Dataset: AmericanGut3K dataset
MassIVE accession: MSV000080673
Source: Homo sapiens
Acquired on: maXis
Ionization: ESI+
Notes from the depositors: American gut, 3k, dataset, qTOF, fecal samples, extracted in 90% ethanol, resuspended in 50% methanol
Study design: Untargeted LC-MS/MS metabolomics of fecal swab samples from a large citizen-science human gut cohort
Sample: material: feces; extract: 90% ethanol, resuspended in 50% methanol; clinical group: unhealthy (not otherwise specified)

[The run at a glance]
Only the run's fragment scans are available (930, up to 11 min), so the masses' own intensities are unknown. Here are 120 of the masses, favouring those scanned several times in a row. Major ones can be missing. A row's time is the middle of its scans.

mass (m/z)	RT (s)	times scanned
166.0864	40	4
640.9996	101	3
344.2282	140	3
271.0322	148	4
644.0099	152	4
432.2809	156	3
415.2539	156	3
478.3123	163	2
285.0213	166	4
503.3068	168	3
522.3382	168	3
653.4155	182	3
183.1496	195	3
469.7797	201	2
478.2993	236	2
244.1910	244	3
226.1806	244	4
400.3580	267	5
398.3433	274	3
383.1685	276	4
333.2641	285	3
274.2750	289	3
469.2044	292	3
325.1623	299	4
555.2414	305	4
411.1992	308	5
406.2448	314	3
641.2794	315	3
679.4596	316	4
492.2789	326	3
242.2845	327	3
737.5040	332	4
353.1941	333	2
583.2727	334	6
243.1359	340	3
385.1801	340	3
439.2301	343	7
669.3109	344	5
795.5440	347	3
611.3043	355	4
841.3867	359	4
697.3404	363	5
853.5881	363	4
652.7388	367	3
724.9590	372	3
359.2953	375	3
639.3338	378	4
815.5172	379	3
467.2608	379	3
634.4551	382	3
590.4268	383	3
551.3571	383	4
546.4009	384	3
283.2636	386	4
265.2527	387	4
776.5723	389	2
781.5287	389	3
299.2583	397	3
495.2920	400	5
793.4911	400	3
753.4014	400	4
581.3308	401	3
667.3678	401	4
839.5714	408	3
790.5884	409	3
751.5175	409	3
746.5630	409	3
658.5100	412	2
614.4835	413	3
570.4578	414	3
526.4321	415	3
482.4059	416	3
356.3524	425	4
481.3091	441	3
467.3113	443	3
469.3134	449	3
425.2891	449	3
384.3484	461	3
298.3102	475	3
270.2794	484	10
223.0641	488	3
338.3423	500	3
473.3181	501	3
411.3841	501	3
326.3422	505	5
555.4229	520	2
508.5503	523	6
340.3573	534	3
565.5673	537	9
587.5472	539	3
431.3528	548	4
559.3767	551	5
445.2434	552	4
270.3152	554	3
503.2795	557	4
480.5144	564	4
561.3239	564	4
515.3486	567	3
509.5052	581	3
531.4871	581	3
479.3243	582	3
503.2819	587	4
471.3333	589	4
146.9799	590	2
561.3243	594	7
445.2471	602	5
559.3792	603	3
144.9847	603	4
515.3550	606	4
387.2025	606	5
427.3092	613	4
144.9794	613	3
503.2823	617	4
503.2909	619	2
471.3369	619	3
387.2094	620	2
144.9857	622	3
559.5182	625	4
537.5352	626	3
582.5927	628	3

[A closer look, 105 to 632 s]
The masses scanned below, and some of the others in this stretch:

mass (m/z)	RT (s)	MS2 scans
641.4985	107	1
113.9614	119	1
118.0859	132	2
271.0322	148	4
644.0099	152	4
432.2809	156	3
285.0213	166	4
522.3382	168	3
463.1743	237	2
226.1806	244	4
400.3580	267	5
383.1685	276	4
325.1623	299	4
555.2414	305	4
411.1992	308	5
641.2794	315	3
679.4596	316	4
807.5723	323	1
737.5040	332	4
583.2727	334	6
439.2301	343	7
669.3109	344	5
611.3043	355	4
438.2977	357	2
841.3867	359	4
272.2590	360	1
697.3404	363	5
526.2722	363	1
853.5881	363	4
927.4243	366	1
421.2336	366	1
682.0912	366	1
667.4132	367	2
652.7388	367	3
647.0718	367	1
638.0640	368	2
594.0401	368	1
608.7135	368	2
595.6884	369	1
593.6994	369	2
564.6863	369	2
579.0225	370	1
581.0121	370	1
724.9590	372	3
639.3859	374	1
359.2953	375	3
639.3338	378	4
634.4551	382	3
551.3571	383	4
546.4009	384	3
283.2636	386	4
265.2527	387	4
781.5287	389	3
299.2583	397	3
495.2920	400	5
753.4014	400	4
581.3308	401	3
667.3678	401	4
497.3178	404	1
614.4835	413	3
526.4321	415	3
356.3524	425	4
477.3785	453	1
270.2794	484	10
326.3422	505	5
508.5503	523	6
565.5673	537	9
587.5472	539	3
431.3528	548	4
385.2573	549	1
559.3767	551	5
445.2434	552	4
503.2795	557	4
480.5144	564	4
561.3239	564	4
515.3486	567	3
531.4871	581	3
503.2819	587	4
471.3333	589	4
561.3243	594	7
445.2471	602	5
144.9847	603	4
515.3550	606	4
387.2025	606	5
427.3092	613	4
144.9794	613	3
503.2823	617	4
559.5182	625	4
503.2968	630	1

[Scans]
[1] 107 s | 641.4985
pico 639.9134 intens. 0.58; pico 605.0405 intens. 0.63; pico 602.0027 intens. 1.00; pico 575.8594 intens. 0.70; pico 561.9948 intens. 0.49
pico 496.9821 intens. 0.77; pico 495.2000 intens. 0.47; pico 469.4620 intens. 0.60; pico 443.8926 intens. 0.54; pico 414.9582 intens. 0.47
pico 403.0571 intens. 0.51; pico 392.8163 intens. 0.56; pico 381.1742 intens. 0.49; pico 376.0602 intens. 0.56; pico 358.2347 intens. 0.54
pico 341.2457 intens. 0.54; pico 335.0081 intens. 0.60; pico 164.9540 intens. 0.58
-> Ion formula probably C37H69O8+. Some main peaks are unassigned, so the spectrum may be mixed.

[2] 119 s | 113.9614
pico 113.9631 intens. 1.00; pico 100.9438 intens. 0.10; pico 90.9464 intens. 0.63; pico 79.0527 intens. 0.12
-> Reads as inorganic or metal-containing ion.

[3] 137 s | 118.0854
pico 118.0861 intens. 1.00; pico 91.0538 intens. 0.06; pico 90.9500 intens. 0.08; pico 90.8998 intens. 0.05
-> Ion formula probably C5H12NO2+. This scan alone may not settle the call.

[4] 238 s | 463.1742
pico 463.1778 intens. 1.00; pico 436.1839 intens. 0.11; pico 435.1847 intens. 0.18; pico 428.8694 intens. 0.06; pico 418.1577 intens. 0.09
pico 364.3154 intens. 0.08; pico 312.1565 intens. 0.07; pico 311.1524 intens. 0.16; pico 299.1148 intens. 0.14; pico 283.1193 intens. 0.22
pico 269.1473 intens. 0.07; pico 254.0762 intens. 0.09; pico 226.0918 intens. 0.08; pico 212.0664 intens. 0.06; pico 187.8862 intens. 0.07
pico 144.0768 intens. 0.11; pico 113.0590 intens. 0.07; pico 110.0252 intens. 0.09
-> Ion formula probably C20H27N6O5S+.
Assigned peaks: 463.1778: C20H27N6O5S+ (precursor) | 311.1524: C14H23N4O2S+ | 254.0762: C10H12N3O5+ | 226.0918: C8H12N5O3+ | 212.0664: C8H10N3O4+ | 144.0768: C5H10N3O2+ | 113.0590: C6H9O2+

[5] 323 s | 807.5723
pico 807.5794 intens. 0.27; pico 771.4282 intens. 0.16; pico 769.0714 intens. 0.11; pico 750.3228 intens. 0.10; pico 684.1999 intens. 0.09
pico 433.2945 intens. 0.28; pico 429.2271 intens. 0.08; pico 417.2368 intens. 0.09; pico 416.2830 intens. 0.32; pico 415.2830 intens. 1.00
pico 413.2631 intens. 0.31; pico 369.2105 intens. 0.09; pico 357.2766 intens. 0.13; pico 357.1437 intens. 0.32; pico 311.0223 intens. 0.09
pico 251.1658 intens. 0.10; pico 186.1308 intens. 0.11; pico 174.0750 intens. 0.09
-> Ion formula probably C48H80NaO8+.
Assigned peaks: 807.5794: C48H80NaO8+ (precursor) | 433.2945: C26H41O5+ | 429.2271: C25H33O6+ | 417.2368: C26H34NaO3+ | 413.2631: C24H38NaO4+

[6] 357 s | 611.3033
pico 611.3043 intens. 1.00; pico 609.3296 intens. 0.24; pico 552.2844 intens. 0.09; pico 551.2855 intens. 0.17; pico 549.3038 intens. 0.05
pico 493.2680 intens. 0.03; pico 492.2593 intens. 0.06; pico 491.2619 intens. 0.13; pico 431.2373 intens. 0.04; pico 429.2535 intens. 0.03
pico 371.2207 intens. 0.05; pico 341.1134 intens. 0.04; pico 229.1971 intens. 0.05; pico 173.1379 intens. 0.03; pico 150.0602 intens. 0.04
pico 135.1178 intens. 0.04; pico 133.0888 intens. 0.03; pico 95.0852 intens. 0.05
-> Ion formula probably C29H48NaO12+. This scan alone may not settle the call.

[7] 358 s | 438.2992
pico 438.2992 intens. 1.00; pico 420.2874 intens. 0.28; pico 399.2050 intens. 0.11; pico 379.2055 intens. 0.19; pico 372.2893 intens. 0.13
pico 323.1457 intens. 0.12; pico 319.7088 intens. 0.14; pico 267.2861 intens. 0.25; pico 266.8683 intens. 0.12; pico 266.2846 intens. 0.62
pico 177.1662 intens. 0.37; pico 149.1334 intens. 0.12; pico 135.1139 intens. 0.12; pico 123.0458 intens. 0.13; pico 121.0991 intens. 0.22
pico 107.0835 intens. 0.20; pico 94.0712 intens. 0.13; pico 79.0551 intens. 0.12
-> Ion formula C21H45NO6P+; adduct and structure open. This scan alone may not settle the call.

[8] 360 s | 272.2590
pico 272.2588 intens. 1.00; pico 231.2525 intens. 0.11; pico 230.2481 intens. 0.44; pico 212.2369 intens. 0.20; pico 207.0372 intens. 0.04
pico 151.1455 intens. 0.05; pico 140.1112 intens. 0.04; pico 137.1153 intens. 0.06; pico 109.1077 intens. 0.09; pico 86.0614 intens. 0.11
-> Ion formula C16H34NO2+; adduct and structure open. This scan alone may not settle the call.
Assigned peaks: 272.2588: C16H34NO2+ (precursor) | 230.2481: C14H32NO+ | 212.2369: C14H30N+

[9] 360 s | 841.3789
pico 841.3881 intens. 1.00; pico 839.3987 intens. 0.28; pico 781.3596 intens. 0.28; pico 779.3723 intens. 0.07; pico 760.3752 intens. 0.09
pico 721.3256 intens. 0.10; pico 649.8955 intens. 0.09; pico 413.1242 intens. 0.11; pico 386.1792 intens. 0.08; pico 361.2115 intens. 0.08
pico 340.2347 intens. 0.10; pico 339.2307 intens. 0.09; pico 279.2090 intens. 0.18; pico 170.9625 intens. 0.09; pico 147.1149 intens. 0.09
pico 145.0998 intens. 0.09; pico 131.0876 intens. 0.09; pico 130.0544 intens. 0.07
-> Ion formula probably C41H54N8NaO10+. This scan alone may not settle the call.
Assigned peaks: 841.3881: C41H54N8NaO10+ (precursor) | 781.3596: C39H50N8NaO8+

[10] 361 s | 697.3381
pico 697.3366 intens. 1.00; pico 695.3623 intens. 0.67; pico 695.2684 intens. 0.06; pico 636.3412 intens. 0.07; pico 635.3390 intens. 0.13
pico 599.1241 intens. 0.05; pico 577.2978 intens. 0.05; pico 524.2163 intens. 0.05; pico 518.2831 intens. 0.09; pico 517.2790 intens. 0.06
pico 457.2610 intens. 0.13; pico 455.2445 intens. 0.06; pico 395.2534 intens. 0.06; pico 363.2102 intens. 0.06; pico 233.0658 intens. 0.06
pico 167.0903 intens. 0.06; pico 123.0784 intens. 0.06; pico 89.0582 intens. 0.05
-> Ion formula probably C33H54NaO14+. This scan alone may not settle the call.

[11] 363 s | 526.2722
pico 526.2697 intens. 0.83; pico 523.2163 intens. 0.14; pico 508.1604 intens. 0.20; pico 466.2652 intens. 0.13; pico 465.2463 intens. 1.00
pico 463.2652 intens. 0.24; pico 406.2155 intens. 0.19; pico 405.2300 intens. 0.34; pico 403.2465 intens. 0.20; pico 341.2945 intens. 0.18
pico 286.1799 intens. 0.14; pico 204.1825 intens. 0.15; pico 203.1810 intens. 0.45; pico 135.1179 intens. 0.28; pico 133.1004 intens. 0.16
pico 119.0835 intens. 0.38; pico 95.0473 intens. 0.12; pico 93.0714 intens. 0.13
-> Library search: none. Formula: undetermined. Fragments with one fitting formula: 133.1004 C10H13+.

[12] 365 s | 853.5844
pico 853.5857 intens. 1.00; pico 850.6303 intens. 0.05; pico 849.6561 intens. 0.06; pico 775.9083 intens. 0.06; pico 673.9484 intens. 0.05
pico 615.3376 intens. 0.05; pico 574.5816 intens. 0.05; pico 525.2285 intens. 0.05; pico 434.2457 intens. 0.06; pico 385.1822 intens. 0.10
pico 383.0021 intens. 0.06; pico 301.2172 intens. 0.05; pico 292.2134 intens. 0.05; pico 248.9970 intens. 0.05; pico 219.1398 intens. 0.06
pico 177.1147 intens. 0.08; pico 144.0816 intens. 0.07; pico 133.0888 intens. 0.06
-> Ion formula probably C42H86NaO15+. Another ion of the same compound would help confirm this.

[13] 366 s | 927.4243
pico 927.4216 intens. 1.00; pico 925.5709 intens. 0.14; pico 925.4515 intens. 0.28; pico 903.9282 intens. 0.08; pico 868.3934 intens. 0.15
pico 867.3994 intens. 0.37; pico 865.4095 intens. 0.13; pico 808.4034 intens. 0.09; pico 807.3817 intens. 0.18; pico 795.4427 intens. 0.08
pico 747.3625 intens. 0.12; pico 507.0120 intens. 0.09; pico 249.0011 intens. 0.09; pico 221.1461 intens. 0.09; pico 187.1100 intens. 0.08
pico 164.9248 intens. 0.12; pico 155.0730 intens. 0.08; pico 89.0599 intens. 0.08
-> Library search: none. Formula: undetermined. Mass differences fit C2H4O2 to 867.3994, C6H12O6 to 747.3625. Fragments with one fitting formula: 89.0599 C4H9O2+. Commonly read as 89.0599 (polyethylene glycol unit), though other structures fit.

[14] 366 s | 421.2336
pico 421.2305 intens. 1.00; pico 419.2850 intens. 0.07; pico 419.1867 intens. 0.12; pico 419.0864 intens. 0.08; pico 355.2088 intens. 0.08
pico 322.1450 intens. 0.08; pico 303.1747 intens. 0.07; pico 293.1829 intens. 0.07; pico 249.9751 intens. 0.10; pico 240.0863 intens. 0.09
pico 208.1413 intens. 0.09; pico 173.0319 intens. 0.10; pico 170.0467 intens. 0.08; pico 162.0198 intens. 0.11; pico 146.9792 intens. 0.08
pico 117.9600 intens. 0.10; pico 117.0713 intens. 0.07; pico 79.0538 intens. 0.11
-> Ion formula C18H39NaO7P+; adduct and structure open. This scan alone may not settle the call.

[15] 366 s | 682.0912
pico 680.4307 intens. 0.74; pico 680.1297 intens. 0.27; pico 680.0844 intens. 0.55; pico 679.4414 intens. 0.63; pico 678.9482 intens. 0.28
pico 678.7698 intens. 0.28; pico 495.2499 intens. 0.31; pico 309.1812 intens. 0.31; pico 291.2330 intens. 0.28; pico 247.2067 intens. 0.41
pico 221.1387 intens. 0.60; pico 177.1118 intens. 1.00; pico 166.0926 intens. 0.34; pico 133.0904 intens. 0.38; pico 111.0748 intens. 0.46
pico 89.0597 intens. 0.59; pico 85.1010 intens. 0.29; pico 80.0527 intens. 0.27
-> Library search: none. Formula: undetermined. Fragments with one fitting formula: 89.0597 C4H9O2+, 85.1010 C6H13+. Commonly read as 89.0597 (polyethylene glycol unit), though other structures fit.

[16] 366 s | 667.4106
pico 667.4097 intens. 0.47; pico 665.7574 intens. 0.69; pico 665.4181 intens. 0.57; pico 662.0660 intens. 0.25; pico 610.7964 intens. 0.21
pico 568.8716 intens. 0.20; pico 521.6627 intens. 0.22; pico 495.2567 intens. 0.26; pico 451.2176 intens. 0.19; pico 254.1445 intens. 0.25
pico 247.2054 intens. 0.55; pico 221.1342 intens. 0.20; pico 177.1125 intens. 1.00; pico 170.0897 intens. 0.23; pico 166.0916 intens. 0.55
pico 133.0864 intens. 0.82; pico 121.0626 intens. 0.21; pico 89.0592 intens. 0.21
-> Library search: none. Formula: undetermined. Fragments with one fitting formula: 133.0864 C6H13O3+, 89.0592 C4H9O2+. Commonly read as 133.0864 (polyethylene glycol unit), 89.0592 (polyethylene glycol unit), though other structures fit.

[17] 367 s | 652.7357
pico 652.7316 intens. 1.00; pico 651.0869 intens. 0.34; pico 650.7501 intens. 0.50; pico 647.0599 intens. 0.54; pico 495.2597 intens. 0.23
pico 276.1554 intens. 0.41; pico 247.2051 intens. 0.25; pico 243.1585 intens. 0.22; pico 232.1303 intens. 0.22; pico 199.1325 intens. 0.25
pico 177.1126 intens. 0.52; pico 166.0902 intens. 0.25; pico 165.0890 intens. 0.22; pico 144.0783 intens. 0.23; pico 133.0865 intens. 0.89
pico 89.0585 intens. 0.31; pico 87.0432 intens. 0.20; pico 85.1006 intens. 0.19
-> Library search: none. Formula: undetermined. Fragments with one fitting formula: 133.0865 C6H13O3+, 89.0585 C4H9O2+, 87.0432 C4H7O2+, 85.1006 C6H13+. Commonly read as 133.0865 (polyethylene glycol unit), 89.0585 (polyethylene glycol unit), though other structures fit.

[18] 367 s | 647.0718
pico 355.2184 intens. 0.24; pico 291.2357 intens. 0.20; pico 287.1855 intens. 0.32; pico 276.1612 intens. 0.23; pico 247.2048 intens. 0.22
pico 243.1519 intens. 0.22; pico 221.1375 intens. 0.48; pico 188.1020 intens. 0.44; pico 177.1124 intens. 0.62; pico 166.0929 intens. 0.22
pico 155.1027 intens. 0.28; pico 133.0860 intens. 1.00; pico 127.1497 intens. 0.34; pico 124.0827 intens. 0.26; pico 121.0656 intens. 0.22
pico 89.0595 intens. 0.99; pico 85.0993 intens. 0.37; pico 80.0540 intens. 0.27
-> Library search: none. Formula: undetermined. Fragments with one fitting formula: 133.0860 C6H13O3+, 121.0656 C8H9O+, 89.0595 C4H9O2+. Commonly read as 133.0860 (polyethylene glycol unit), 89.0595 (polyethylene glycol unit), though other structures fit.

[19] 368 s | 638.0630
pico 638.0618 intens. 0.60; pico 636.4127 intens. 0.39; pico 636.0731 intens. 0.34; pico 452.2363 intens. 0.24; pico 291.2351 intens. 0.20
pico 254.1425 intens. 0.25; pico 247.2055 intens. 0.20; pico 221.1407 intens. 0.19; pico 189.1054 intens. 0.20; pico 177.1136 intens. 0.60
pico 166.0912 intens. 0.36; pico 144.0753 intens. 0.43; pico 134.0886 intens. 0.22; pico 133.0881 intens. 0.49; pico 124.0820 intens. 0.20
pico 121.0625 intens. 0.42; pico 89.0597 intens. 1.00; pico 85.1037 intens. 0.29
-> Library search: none. Formula: undetermined. Fragments with one fitting formula: 89.0597 C4H9O2+. Commonly read as 89.0597 (polyethylene glycol unit), though other structures fit.

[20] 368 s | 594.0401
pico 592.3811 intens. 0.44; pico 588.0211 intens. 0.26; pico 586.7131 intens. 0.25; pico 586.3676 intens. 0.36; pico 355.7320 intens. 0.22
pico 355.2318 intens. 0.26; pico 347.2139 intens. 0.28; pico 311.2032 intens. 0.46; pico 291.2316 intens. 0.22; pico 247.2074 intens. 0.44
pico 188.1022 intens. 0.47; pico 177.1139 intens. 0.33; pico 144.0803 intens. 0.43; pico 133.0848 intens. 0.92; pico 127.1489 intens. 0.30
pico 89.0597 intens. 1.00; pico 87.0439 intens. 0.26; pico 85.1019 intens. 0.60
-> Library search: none. Formula: undetermined. Fragments with one fitting formula: 144.0803 C10H10N+, 127.1489 C9H19+, 89.0597 C4H9O2+, 87.0439 C4H7O2+, 85.1019 C6H13+. Commonly read as 89.0597 (polyethylene glycol unit), though other structures fit.

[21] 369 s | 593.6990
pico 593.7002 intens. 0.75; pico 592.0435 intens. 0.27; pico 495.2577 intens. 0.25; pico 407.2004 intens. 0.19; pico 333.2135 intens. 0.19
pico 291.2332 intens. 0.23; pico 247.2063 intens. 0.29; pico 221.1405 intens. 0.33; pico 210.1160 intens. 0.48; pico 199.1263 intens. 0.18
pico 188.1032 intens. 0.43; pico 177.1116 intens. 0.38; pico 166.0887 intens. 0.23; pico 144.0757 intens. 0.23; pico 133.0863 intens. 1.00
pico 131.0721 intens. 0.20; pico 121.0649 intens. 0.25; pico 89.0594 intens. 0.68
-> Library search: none. Formula: undetermined. Fragments with one fitting formula: 144.0757 C5H10N3O2+, 133.0863 C6H13O3+, 121.0649 C8H9O+, 89.0594 C4H9O2+. Commonly read as 133.0863 (polyethylene glycol unit), 89.0594 (polyethylene glycol unit), though other structures fit.

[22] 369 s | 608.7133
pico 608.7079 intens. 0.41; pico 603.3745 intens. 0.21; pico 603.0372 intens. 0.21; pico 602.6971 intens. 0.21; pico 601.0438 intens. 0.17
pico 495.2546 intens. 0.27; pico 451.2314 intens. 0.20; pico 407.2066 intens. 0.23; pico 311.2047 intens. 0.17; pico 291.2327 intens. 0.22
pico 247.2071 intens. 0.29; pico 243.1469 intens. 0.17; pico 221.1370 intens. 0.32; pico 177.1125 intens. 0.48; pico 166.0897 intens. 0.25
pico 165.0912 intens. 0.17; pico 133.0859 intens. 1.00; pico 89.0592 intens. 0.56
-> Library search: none. Formula: undetermined. Fragments with one fitting formula: 133.0859 C6H13O3+, 89.0592 C4H9O2+. Commonly read as 133.0859 (polyethylene glycol unit), 89.0592 (polyethylene glycol unit), though other structures fit.

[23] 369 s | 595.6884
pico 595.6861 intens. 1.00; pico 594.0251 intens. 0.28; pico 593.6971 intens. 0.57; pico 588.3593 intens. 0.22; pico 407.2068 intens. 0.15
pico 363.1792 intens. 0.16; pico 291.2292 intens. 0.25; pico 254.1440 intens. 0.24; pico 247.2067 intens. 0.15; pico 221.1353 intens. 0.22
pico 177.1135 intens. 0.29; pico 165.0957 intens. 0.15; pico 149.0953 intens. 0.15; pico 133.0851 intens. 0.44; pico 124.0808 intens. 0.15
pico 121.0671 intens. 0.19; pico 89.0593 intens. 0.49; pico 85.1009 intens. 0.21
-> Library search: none. Formula: undetermined. Fragments with one fitting formula: 89.0593 C4H9O2+, 85.1009 C6H13+. Commonly read as 89.0593 (polyethylene glycol unit), though other structures fit.

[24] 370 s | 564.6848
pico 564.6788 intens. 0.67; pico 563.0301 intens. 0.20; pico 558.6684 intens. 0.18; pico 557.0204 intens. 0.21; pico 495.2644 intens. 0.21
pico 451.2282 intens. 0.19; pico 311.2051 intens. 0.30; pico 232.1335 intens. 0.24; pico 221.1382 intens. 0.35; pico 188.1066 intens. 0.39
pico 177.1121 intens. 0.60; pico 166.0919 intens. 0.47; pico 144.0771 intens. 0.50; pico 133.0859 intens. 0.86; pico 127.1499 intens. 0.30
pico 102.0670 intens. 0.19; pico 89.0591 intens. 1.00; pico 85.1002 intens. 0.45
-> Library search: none. Formula: undetermined. Fragments with one fitting formula: 133.0859 C6H13O3+, 89.0591 C4H9O2+, 85.1002 C6H13+. Commonly read as 133.0859 (polyethylene glycol unit), 89.0591 (polyethylene glycol unit), though other structures fit.

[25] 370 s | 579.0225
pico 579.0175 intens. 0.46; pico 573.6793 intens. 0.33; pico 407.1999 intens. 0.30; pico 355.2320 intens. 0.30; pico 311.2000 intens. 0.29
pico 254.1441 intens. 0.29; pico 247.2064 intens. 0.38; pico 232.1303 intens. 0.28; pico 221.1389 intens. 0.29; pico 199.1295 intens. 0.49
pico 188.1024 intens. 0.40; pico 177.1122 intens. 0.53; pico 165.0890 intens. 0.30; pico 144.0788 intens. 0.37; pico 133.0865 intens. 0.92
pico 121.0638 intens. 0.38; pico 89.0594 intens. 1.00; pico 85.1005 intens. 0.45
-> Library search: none. Formula: undetermined. Fragments with one fitting formula: 133.0865 C6H13O3+, 89.0594 C4H9O2+, 85.1005 C6H13+. Commonly read as 133.0865 (polyethylene glycol unit), 89.0594 (polyethylene glycol unit), though other structures fit.

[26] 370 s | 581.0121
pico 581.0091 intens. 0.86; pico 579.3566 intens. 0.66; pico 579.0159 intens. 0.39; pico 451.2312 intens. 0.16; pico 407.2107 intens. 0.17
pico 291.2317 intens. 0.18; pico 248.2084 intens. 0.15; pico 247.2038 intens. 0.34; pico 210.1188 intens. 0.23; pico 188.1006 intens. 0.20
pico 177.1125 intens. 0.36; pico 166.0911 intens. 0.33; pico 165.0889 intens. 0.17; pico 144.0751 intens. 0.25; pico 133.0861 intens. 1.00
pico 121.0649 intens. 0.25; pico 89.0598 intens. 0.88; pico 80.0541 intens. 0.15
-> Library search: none. Formula: undetermined. Fragments with one fitting formula: 133.0861 C6H13O3+, 121.0649 C8H9O+, 89.0598 C4H9O2+. Commonly read as 133.0861 (polyethylene glycol unit), 89.0598 (polyethylene glycol unit), though other structures fit.

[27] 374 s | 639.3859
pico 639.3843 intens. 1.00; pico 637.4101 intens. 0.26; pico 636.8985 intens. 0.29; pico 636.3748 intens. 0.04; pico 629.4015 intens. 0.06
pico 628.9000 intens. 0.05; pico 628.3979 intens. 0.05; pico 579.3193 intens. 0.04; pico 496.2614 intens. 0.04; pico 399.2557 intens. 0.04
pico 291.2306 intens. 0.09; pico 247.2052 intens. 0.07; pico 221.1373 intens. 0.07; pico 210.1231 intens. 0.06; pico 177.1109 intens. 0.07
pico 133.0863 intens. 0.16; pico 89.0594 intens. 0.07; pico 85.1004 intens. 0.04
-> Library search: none. Formula: undetermined. Fragments with one fitting formula: 133.0863 C6H13O3+, 89.0594 C4H9O2+, 85.1004 C6H13+. Commonly read as 133.0863 (polyethylene glycol unit), 89.0594 (polyethylene glycol unit), though other structures fit.

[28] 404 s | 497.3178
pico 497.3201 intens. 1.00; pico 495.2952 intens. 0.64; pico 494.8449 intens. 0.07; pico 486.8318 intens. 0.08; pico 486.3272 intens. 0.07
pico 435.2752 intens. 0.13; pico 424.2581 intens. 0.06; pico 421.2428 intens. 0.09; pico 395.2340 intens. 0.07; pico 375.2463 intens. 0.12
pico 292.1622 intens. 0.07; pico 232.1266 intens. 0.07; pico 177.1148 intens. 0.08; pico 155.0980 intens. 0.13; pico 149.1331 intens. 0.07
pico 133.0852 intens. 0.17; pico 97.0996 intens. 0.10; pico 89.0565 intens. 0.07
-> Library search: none. Formula: undetermined. Fragments with one fitting formula: 149.1331 C11H17+.

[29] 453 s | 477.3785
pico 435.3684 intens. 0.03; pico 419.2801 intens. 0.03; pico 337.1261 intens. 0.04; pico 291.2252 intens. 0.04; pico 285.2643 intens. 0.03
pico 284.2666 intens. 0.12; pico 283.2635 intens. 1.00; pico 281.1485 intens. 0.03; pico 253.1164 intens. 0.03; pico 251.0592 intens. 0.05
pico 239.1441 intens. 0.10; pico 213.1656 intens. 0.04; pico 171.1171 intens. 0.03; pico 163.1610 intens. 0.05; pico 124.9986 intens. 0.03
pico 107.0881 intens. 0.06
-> Ion formula probably C26H53O7+.
Assigned peaks: 283.2635: C18H35O2+
Possible structures for C26H52O7 [M+H]+ (probability): CCCCCCCCCCCCCCCC(=O)OCCOCCOCCOCCOCCO 0.17 | other 0.83

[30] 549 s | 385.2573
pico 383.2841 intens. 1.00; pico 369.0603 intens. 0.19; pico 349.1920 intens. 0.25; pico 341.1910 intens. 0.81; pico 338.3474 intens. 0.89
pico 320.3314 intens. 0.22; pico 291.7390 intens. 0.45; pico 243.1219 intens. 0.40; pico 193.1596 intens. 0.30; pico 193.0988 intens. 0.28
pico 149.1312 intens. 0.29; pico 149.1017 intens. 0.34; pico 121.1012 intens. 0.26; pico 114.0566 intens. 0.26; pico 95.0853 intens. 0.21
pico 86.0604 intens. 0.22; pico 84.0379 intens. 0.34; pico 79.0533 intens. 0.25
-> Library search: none. Formula: undetermined. Fragments with one fitting formula: 121.1012 C9H13+, 95.0853 C7H11+, 86.0604 C4H8NO+, 79.0533 C6H7+.

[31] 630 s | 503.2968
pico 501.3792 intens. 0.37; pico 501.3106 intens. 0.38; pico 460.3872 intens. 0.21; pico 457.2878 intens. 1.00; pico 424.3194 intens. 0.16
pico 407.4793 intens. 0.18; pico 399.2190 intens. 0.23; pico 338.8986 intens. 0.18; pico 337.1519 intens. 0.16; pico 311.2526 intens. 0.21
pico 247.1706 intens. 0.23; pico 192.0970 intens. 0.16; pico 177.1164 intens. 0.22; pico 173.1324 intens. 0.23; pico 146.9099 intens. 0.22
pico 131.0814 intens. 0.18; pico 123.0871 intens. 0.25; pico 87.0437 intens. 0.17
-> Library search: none. Formula: undetermined. Fragments with one fitting formula: 173.1324 C13H17+, 87.0437 C4H7O2+.

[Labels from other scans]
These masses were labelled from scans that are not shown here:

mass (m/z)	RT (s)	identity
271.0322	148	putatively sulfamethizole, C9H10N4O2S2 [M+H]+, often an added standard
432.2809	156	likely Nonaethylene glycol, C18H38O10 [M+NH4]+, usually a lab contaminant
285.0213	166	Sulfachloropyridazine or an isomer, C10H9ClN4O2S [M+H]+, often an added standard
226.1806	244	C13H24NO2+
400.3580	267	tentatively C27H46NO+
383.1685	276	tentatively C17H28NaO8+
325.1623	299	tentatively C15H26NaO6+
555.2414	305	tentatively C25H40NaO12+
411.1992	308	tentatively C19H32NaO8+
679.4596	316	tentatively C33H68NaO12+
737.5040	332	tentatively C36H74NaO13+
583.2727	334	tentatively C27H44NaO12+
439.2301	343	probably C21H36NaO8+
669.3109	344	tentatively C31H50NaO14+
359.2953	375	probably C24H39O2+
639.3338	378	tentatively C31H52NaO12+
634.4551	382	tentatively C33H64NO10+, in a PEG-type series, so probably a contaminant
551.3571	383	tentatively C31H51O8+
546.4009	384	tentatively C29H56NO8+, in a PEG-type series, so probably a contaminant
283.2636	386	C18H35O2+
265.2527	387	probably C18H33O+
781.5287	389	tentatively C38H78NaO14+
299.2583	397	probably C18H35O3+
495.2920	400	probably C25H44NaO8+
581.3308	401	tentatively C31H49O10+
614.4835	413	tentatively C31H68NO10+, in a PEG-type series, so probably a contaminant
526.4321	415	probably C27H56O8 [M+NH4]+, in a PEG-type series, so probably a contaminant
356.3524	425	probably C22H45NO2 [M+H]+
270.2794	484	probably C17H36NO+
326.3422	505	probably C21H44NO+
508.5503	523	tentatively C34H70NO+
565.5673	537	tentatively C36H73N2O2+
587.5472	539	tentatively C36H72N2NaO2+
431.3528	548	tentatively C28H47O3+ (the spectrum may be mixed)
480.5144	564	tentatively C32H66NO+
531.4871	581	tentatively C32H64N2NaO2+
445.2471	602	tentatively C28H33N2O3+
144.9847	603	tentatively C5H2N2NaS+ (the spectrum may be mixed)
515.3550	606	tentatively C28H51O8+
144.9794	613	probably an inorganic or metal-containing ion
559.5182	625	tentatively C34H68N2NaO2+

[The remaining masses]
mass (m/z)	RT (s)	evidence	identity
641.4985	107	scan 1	tentatively C37H69O8+ (the spectrum may be mixed)
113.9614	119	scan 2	probably an inorganic or metal-containing ion
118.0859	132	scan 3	tentatively C5H12NO2+
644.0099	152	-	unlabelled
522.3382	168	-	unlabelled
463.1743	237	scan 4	tentatively C20H27N6O5S+
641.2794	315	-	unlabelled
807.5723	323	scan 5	tentatively C48H80NaO8+
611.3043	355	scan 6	tentatively C29H48NaO12+
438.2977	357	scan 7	probably C21H45NO6P+
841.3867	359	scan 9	tentatively C41H54N8NaO10+
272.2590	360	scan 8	probably C16H34NO2+
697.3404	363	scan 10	tentatively C33H54NaO14+
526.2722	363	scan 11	unlabelled
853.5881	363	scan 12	tentatively C42H86NaO15+
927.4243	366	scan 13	unlabelled
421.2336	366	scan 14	probably C18H39NaO7P+
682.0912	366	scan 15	unlabelled
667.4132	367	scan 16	unlabelled
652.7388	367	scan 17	unlabelled
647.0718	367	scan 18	unlabelled
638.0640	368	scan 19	unlabelled
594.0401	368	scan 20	unlabelled
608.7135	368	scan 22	unlabelled
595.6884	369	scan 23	unlabelled
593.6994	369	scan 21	unlabelled
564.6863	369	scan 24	unlabelled
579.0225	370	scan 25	unlabelled
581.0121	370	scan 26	unlabelled
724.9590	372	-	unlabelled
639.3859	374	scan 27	unlabelled
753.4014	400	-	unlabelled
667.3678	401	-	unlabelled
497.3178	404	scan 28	unlabelled
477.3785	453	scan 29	tentatively C26H53O7+
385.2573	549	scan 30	unlabelled
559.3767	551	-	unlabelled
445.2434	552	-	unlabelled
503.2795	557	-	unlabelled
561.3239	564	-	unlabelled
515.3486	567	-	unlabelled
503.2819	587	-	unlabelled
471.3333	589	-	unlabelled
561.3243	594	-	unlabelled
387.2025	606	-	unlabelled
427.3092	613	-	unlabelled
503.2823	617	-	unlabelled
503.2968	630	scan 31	unlabelled